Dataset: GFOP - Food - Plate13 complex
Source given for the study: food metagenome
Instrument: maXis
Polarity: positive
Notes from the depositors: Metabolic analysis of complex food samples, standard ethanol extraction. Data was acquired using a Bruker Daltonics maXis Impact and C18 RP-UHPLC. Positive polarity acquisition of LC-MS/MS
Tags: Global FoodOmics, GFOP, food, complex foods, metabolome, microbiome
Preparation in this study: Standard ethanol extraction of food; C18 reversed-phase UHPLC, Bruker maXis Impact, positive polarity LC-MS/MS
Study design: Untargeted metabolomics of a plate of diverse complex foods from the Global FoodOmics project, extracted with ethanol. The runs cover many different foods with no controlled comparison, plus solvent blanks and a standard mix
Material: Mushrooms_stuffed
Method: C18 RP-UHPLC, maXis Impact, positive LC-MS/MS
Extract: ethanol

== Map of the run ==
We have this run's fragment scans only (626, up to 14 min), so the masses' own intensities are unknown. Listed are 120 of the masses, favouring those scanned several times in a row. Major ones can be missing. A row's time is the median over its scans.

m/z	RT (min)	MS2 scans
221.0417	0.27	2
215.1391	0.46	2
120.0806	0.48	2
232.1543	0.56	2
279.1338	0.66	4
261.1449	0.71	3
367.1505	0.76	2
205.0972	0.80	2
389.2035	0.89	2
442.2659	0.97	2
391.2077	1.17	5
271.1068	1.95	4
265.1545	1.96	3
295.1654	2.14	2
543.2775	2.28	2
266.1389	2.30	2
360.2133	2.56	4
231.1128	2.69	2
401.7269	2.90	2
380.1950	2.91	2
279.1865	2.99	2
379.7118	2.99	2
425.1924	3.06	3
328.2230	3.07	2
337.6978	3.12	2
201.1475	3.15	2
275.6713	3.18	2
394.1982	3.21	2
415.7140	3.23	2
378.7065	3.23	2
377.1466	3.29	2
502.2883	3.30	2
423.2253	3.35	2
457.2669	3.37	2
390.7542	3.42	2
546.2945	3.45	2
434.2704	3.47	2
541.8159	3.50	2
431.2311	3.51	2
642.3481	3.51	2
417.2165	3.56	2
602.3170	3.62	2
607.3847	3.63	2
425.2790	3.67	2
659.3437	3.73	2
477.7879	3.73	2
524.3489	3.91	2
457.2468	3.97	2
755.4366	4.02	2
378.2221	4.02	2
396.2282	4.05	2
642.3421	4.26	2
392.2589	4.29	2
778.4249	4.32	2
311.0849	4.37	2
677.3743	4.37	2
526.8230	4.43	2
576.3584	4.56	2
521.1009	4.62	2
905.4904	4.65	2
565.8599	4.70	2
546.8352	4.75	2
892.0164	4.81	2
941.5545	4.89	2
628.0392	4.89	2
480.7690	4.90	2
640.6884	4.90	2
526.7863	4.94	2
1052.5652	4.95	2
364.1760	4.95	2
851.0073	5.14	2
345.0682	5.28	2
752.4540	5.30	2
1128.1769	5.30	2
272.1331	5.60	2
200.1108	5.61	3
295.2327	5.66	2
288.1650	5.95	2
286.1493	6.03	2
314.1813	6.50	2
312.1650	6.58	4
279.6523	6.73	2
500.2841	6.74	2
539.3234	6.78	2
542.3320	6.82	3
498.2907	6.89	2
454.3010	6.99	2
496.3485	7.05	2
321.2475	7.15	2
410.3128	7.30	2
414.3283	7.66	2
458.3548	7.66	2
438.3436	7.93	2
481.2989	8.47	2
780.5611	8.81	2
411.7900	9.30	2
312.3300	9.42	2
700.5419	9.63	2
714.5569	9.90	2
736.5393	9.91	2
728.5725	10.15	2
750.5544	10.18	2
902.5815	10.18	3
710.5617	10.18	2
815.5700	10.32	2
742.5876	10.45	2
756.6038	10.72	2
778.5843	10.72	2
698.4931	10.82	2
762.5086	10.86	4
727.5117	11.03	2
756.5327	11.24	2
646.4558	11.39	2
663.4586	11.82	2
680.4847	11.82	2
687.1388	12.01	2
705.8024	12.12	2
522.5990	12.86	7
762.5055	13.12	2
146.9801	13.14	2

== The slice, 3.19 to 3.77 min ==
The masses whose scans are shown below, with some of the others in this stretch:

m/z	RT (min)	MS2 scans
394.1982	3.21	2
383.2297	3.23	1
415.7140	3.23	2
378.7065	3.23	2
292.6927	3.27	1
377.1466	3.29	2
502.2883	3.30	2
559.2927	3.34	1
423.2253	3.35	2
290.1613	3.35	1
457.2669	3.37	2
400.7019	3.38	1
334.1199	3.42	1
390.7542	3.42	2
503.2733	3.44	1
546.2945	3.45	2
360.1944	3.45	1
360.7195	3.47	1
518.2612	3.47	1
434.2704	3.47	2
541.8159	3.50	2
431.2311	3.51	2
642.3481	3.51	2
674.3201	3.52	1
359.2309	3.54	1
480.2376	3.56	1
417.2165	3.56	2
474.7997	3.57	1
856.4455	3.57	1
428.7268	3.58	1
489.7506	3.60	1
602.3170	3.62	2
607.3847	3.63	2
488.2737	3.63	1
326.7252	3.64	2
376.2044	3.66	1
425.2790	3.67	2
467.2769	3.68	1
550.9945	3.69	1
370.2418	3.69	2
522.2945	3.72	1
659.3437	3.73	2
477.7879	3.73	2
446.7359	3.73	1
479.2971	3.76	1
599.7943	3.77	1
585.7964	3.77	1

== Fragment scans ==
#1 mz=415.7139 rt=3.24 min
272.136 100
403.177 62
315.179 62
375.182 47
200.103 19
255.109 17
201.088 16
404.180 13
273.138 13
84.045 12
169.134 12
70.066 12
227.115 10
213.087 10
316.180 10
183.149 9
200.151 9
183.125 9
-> Small ions: 169.134 C9H17N2O+, 84.045 C4H6NO+, 70.066 C4H8N+. No confident formula. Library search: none.

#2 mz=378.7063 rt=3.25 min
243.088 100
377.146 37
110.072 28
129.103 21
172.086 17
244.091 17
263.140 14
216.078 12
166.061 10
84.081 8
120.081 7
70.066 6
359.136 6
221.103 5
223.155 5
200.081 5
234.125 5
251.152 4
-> Small ions: 129.103 C6H13N2O+, 120.081 C8H10N+, 84.081 C5H10N+. No confident formula. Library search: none.

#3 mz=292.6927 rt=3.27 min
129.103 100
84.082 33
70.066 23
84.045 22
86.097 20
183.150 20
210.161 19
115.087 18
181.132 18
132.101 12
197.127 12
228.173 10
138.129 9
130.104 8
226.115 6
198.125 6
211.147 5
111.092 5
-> Small ions: 86.097 C5H12N+, 84.045 C4H6NO+, 70.066 C4H8N+. Possible markers: 86.097 (leucine or isoleucine immonium), 84.045 (glutamate or glutamine fragment), 70.066 (proline immonium). No confident formula. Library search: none.

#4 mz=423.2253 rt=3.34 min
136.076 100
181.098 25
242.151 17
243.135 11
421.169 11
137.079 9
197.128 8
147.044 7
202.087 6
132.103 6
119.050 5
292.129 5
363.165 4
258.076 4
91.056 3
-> Tentatively Tyr-Gln-Leu, CC(C)CC(NC(=O)C(CCC(N)=O)NC(=O)C(N)Cc1ccc(O)cc1)C(=O)O or a related isomer (C20H30N4O6, [M+H]+). (p = 0.52). Class: Carboxylic acids and derivatives.
Possible structures for C20H30N4O6 [M+H]+ (probability): 0.34 Tyr-Gln-Leu, CC(C)CC(NC(=O)C(CCC(N)=O)NC(=O)C(N)Cc1ccc(O)cc1)C(=O)O; 0.11 Tyr-Gln-Ile, CCC(C)C(NC(=O)C(CCC(N)=O)NC(=O)C(N)Cc1ccc(O)cc1)C(=O)O; 0.55 none of these
Peaks: 119.050 C8H7O+; 132.103 C6H14NO2+; 136.076 C8H10NO+; 147.044 C9H7O2+; 197.128 C10H17N2O2+; 202.087 C12H12NO2+; 243.135 C11H19N2O4+; 292.129 C14H18N3O4+; 363.165 C17H23N4O5+ (loss of C3H8O)

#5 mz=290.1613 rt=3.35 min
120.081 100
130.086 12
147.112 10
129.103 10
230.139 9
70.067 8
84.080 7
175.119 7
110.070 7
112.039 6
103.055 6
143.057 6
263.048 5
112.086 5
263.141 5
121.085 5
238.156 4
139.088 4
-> Tentative composition C14H20N5O2+. (p = 0.56).
Peaks: 84.080 C5H10N+; 103.055 C8H7+; 112.039 C5H6NO2+; 112.086 C5H10N3+; 120.081 C8H10N+; 129.103 C6H13N2O+; 130.086 C6H12NO2+; 147.112 C6H15N2O2+; 175.119 C6H15N4O2+; 230.139 C12H16N5+ (loss of C2H4O2)

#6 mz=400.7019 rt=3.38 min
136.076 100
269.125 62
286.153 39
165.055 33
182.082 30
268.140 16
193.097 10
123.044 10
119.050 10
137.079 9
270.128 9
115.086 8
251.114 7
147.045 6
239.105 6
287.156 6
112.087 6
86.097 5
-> Small ions: 115.086 C5H11N2O+, 86.097 C5H12N+. No confident formula. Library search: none.

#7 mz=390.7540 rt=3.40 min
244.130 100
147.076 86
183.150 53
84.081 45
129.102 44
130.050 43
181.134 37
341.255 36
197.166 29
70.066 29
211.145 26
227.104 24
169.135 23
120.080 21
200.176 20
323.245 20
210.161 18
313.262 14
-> Small ions: 130.050 C5H8NO3+, 120.080 C8H10N+, 84.081 C5H10N+, 70.066 C4H8N+. Possible markers: 120.080 (phenylalanine immonium), 84.081 (lysine or pipecolate immonium), 70.066 (proline immonium). No confident formula. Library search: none.

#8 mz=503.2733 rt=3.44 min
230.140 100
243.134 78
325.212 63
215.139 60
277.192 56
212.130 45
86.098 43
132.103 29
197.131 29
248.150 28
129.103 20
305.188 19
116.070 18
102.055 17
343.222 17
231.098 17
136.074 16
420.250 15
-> Tentative composition C22H39N4O9+. This scan alone may not settle the call. (p = 0.53).
Possible structures for C22H38N4O9 [M+H]+ (probability): 0.15 CC(C)CC(N)C(=O)NC(CCC(=O)O)C(=O)NC(CCC(=O)O)C(=O)NC(CC(C)C)C(=O)O; 0.85 none of these
Peaks: 102.055 C4H8NO2+; 116.070 C5H10NO2+; 129.103 C6H13N2O+; 212.130 C14H16N2+•; 215.139 C10H19N2O3+; 230.140 C11H20NO4+; 231.098 C9H15N2O5+; 243.134 C11H19N2O4+; 248.150 C11H22NO5+; 277.192 C16H25N2O2+; 305.188 C20H23N3+•; 325.212 C17H29N2O4+; 343.222 C17H31N2O5+

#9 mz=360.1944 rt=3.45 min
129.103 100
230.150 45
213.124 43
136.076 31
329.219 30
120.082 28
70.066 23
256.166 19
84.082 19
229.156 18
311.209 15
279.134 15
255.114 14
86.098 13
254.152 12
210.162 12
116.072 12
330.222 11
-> Small ions: 136.076 C8H10NO+, 129.103 C6H13N2O+, 84.082 C5H10N+. Possible markers: 136.076 (tyrosine immonium), 84.082 (lysine or pipecolate immonium). No confident formula. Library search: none.

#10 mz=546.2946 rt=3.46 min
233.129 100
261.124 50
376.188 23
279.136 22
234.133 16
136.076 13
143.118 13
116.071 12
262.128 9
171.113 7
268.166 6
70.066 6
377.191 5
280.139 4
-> Tentatively CC(N)C(=O)NC(C(=O)N1CCCC1C(=O)NC(Cc1ccc(O)cc1)C(=O)N1CCCC1C(=O)O)C(C)C or a related isomer (C27H39N5O7, [M+H]+). (p = 0.64). Class: Polypeptides.
Peaks: 70.066 C4H8N+; 116.071 C5H10NO2+; 136.076 C8H10NO+; 143.118 C7H15N2O+; 171.113 C8H15N2O2+; 233.129 C13H17N2O2+; 261.124 C14H17N2O3+; 268.166 C13H22N3O3+; 279.136 C17H17N3O+•

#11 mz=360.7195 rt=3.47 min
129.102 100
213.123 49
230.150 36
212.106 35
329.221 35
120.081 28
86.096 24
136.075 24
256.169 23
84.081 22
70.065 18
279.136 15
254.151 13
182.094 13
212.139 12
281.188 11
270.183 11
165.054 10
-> Small ions: 129.102 C6H13N2O+, 120.081 C8H10N+, 86.096 C5H12N+, 84.081 C5H10N+, 70.065 C4H8N+. Possible markers: 120.081 (phenylalanine immonium), 86.096 (leucine or isoleucine immonium), 84.081 (lysine or pipecolate immonium). No confident formula. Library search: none.

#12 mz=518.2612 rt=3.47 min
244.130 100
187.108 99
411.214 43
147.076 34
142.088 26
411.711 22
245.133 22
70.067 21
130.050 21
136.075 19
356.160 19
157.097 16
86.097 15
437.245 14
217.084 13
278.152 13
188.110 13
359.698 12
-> Small ions: 147.076 C5H11N2O3+, 130.050 C5H8NO3+, 86.097 C5H12N+. Possible markers: 86.097 (leucine or isoleucine immonium). No confident formula. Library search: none.

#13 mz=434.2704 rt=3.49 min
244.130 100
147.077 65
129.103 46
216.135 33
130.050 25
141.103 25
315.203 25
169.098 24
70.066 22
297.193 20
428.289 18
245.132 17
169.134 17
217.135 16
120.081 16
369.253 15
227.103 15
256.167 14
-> Small ions: 169.134 C9H17N2O+, 141.103 C7H13N2O+, 130.050 C5H8NO3+, 129.103 C6H13N2O+, 120.081 C8H10N+, 70.066 C4H8N+. Possible markers: 120.081 (phenylalanine immonium), 70.066 (proline immonium). No confident formula. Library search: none.

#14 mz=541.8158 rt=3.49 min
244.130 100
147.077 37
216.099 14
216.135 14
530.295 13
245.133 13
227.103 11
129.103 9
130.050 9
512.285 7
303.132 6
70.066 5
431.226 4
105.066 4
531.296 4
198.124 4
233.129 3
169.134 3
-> Small ions: 130.050 C5H8NO3+, 129.103 C6H13N2O+. No confident formula. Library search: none.

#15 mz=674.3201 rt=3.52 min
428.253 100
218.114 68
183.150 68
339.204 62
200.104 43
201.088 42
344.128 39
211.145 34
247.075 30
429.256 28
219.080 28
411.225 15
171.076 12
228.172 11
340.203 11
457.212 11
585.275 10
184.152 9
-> Small ions: 171.076 C7H11N2O3+. No confident formula. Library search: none.

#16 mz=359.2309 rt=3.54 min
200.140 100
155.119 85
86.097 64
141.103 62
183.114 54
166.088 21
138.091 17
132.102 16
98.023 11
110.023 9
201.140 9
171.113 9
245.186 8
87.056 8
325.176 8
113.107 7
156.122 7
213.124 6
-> Ion C16H31N4O5+, likely [M+H]+ of C16H30N4O5; structure open. (p = 1.00). Class: Polypeptides.
Peaks: 86.097 C5H12N+; 87.056 C3H7N2O+; 98.023 C4H4NO2+; 110.023 C5H4NO2+; 113.107 C6H13N2+; 132.102 C6H14NO2+; 138.091 C8H12NO+; 141.103 C7H13N2O+; 155.119 C8H15N2O+; 171.113 C8H15N2O2+; 200.140 C9H18N3O2+; 213.124 C10H17N2O3+; 245.186 C12H25N2O3+

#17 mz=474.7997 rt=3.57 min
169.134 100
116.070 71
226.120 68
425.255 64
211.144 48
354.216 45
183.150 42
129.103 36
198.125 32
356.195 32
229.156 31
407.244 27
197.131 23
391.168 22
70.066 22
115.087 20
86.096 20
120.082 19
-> Small ions: 169.134 C9H17N2O+, 129.103 C6H13N2O+, 116.070 C5H10NO2+, 115.087 C5H11N2O+, 86.096 C5H12N+, 70.066 C4H8N+. Possible markers: 86.096 (leucine or isoleucine immonium), 70.066 (proline immonium). No confident formula. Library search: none.

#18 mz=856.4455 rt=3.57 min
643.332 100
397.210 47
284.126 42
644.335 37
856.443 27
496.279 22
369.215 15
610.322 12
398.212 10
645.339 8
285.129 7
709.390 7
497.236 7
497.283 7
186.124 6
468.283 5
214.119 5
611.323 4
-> Ion C37H62N9O14+, likely [M+H]+ of C37H61N9O14; structure open. (p = 0.85). Class: Carboxylic acids and derivatives.
Possible structures for C37H61N9O14 [M+H]+ (probability): 0.07 CCC(C)C(NC(=O)C(CCC(=O)O)NC(=O)CNC(=O)C1CCCN1C(=O)C(NC(=O)C(N)CC(N)=O)C(C)C)C(=O)NC(C(=O)NC(CCC(=O)O)C(=O)O)C(C)C (in silico); 0.04 CC(C)CC(NC(=O)C(CCC(=O)O)NC(=O)CNC(=O)C1CCCN1C(=O)C(NC(=O)C(N)CC(N)=O)C(C)C)C(=O)NC(C(=O)NC(CCC(=O)O)C(=O)O)C(C)C (in silico); 0.89 none of these
Peaks: 186.124 C8H16N3O2+; 214.119 C9H16N3O3+; 284.126 C13H14N7O+; 856.443 C37H62N9O14+ precursor

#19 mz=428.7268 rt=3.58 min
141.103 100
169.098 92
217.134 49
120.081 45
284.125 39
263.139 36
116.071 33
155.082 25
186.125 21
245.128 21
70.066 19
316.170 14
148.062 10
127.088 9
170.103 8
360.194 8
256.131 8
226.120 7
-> Small ions: 141.103 C7H13N2O+, 120.081 C8H10N+, 116.071 C5H10NO2+. Possible markers: 120.081 (phenylalanine immonium). No confident formula. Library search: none.

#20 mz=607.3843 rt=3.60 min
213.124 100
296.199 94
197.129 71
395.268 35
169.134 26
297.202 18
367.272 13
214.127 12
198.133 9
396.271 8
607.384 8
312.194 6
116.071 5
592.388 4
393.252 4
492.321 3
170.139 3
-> Tentatively CC(C)C(NC(=O)C1CCCN1)C(=O)NC(C(=O)NC(C(=O)N1CCCC1C(=O)N1CCCC1C(=O)O)C(C)C)C(C)C or a related isomer (C30H50N6O7, [M+H]+). (p = 0.65). Class: Polypeptides.
Peaks: 116.071 C5H10NO2+; 169.134 C9H17N2O+; 197.129 C10H17N2O2+; 213.124 C10H17N2O3+; 395.268 C25H35N2O2+; 607.384 C30H51N6O7+ precursor

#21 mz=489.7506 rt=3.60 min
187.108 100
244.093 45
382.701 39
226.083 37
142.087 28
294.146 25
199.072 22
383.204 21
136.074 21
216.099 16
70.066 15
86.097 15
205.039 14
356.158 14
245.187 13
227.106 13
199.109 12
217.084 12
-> Small ions: 86.097 C5H12N+. No confident formula. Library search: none.

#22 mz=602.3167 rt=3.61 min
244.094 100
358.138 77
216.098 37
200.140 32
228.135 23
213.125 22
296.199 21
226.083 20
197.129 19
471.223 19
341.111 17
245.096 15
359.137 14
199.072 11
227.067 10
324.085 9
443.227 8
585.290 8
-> Tentatively CC(C)CC(NC(=O)C(CC(C)C)NC(=O)C(CC(N)=O)NC(=O)C(CCC(=O)O)NC(=O)C(N)CC(N)=O)C(=O)O or a related isomer (C25H43N7O10, [M+H]+). (p = 0.52).
Possible structures for C25H43N7O10 [M+H]+ (probability): 0.18 CC(C)CC(NC(=O)C(CC(C)C)NC(=O)C(CC(N)=O)NC(=O)C(CCC(=O)O)NC(=O)C(N)CC(N)=O)C(=O)O; 0.03 CCC(C)C(NC(=O)C(CC(N)=O)NC(=O)C(CCC(=O)O)NC(=O)C(N)CC(N)=O)C(=O)NC(CC(C)C)C(=O)O (in silico); 0.79 none of these
Peaks: 197.129 C10H17N2O2+; 200.140 C9H18N3O2+; 213.125 C10H17N2O3+; 358.138 C15H22N2O8+•; 585.290 C25H41N6O10+ (loss of NH3)

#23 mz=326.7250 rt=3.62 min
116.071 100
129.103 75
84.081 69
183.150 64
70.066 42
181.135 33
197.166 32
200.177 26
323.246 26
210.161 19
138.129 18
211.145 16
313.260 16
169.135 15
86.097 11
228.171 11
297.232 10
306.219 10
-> Small ions: 116.071 C5H10NO2+, 86.097 C5H12N+, 84.081 C5H10N+, 70.066 C4H8N+. Possible markers: 84.081 (lysine or pipecolate immonium), 70.066 (proline immonium). No confident formula. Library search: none.

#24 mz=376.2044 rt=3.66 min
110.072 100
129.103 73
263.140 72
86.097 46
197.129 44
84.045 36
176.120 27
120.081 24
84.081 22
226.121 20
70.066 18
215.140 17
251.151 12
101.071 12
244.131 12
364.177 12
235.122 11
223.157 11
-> Small ions: 129.103 C6H13N2O+, 120.081 C8H10N+, 101.071 C4H9N2O+, 86.097 C5H12N+, 84.081 C5H10N+, 84.045 C4H6NO+, 70.066 C4H8N+. Possible markers: 120.081 (phenylalanine immonium), 86.097 (leucine or isoleucine immonium), 84.081 (lysine or pipecolate immonium). No confident formula. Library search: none.

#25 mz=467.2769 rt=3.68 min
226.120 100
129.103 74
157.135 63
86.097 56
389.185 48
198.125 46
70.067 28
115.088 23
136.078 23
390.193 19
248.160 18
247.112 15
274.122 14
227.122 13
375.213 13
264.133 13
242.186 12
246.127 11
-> Small ions: 129.103 C6H13N2O+, 115.088 C5H11N2O+, 86.097 C5H12N+. Possible markers: 86.097 (leucine or isoleucine immonium). No confident formula. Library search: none.

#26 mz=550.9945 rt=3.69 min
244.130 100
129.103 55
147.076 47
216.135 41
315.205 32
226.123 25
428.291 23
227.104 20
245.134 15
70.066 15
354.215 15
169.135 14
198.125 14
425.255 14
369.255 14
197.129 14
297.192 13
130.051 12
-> Small ions: 130.051 C5H8NO3+, 129.103 C6H13N2O+, 70.066 C4H8N+. Possible markers: 70.066 (proline immonium). No confident formula. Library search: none.

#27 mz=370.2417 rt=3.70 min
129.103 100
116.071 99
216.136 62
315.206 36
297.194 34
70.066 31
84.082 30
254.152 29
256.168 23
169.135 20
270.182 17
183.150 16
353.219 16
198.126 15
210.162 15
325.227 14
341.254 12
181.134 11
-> Small ions: 129.103 C6H13N2O+, 116.071 C5H10NO2+. No confident formula. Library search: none.

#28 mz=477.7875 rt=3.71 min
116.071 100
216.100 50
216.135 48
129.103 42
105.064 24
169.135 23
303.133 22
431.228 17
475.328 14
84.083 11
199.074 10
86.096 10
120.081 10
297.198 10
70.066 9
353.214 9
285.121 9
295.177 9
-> Small ions: 129.103 C6H13N2O+, 120.081 C8H10N+, 116.071 C5H10NO2+, 86.096 C5H12N+. No confident formula. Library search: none.

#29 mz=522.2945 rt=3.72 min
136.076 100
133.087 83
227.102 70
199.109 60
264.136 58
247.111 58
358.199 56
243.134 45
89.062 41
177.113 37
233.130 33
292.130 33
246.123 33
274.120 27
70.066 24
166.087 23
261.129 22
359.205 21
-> Small ions: 166.087 C9H12NO2+, 70.066 C4H8N+. Possible markers: 70.066 (proline immonium). No confident formula. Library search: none.

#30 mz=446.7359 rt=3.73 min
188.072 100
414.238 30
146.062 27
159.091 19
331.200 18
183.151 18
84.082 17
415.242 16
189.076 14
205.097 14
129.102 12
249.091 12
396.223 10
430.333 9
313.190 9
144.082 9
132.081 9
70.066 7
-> Small ions: 159.091 C10H11N2+, 144.082 C10H10N+, 132.081 C9H10N+, 84.082 C5H10N+. Possible markers: 159.091 (tryptophan immonium), 84.082 (lysine or pipecolate immonium). No confident formula. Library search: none.

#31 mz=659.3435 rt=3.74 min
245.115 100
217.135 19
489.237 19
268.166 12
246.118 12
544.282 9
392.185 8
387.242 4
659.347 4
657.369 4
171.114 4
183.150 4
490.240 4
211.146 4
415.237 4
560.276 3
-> Likely CC(NC(=O)C(N)C(C)C)C(=O)N1CCCC1C(=O)NC(Cc1ccccc1)C(=O)N1CCCC1C(=O)NC(CCC(=O)O)C(=O)O or a close isomer (C32H46N6O9, [M+H]+). (p = 0.79). Class: Carboxylic acids and derivatives.
Peaks: 217.135 C13H17N2O+; 245.115 C11H13N6O+; 268.166 C13H22N3O3+; 392.185 C24H26NO4+; 659.347 C32H47N6O9+ precursor

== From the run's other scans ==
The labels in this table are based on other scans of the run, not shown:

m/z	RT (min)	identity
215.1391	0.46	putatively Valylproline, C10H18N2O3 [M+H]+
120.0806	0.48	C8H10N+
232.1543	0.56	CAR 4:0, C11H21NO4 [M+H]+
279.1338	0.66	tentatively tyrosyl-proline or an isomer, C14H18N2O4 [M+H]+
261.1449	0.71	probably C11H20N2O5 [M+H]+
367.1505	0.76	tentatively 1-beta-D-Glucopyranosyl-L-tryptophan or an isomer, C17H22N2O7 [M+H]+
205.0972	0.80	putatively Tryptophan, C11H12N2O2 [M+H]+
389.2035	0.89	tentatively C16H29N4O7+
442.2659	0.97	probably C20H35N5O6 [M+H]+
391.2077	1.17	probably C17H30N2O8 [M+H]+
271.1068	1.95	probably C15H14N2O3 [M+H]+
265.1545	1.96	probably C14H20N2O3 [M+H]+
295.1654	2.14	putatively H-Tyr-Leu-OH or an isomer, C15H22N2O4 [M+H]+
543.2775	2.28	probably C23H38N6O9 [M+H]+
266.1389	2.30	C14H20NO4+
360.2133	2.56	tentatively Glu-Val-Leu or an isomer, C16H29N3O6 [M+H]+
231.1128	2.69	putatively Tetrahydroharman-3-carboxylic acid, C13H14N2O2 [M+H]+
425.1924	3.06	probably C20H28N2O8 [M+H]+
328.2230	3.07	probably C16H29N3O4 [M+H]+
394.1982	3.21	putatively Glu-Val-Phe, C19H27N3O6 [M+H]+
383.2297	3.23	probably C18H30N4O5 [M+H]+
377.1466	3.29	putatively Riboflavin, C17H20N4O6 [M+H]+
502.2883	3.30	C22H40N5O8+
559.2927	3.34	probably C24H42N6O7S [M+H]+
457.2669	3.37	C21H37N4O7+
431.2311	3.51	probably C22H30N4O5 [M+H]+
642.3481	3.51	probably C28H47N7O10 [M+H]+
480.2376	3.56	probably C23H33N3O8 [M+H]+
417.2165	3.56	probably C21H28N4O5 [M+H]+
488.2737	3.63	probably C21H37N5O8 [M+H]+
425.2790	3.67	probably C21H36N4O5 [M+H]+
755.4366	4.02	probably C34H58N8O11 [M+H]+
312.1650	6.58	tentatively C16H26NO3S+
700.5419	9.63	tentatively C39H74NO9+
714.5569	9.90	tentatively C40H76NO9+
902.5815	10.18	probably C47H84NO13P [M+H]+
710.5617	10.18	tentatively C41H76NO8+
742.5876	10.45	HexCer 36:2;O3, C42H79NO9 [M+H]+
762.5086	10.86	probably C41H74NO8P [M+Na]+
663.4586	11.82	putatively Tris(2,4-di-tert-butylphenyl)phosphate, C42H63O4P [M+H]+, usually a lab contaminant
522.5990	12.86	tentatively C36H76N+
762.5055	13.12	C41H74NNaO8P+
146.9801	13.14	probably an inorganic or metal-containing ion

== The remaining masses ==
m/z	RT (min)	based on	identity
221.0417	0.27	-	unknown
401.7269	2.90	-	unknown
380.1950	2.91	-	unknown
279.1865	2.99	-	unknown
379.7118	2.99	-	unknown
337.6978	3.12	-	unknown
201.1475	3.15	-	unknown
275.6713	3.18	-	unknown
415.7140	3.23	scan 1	unknown
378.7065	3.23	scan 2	unknown
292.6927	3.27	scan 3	unknown
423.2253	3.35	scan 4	tentatively Tyr-Gln-Leu or an isomer, C20H30N4O6 [M+H]+
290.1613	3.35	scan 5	tentatively C14H20N5O2+
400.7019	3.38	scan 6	unknown
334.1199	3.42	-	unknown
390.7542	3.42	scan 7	unknown
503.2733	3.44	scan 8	tentatively C22H39N4O9+
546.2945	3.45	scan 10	tentatively CC(N)C(=O)NC(C(=O)N1CCCC1C(=O)NC(Cc1ccc(O)cc1)C(=O)N1CCCC1C(=O)O)C(C)C or an isomer, C27H39N5O7 [M+H]+
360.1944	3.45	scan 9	unknown
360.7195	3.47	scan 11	unknown
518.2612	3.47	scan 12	unknown
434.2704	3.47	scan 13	unknown
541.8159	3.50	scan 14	unknown
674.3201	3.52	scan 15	unknown
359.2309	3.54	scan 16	probably C16H30N4O5 [M+H]+
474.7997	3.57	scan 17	unknown
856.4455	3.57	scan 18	probably C37H61N9O14 [M+H]+
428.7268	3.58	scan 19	unknown
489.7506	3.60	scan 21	unknown
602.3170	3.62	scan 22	tentatively CC(C)CC(NC(=O)C(CC(C)C)NC(=O)C(CC(N)=O)NC(=O)C(CCC(=O)O)NC(=O)C(N)CC(N)=O)C(=O)O or an isomer, C25H43N7O10 [M+H]+
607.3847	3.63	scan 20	tentatively CC(C)C(NC(=O)C1CCCN1)C(=O)NC(C(=O)NC(C(=O)N1CCCC1C(=O)N1CCCC1C(=O)O)C(C)C)C(C)C or an isomer, C30H50N6O7 [M+H]+
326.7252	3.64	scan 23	unknown
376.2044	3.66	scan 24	unknown
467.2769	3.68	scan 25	unknown
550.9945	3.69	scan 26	unknown
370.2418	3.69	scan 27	unknown
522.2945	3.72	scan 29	unknown
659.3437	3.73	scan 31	likely CC(NC(=O)C(N)C(C)C)C(=O)N1CCCC1C(=O)NC(Cc1ccccc1)C(=O)N1CCCC1C(=O)NC(CCC(=O)O)C(=O)O or an isomer, C32H46N6O9 [M+H]+
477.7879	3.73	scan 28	unknown
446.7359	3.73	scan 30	unknown
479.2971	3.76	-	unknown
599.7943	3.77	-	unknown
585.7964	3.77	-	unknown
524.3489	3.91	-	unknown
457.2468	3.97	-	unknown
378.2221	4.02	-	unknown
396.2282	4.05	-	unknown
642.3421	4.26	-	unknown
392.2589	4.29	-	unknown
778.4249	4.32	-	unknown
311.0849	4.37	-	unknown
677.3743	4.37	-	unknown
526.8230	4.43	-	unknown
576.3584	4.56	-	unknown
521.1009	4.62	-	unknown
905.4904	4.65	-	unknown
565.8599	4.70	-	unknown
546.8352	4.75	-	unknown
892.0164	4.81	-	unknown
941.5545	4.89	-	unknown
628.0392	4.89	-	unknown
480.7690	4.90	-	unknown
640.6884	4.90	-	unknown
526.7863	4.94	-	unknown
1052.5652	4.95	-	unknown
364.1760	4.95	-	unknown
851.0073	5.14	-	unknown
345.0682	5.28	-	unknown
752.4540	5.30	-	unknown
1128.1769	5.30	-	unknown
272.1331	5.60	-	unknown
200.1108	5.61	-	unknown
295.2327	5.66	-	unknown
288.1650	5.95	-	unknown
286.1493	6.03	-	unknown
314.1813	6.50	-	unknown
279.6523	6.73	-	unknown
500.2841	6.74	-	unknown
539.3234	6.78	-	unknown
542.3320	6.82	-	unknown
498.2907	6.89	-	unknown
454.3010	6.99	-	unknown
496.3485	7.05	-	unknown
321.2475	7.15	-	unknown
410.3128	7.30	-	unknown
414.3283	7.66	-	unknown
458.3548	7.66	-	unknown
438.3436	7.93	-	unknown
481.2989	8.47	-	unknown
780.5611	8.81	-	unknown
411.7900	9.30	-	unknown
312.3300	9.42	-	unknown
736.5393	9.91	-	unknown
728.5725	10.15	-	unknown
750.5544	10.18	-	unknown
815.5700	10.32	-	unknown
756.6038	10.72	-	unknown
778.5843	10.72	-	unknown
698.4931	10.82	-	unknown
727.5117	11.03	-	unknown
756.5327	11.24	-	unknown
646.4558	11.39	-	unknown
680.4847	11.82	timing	probably [M+NH4]+ of the molecule that gives 663.4586 (putatively Tris(2,4-di-tert-butylphenyl)phosphate), usually a lab contaminant
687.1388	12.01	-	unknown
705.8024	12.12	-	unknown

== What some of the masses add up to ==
- At 11.82 min, 2 masses probably come from one molecule, putatively Tris(2,4-di-tert-butylphenyl)phosphate (C42H63O4P), usually a lab contaminant: 663.4586 [M+H]+ and 680.4847 [M+NH4]+.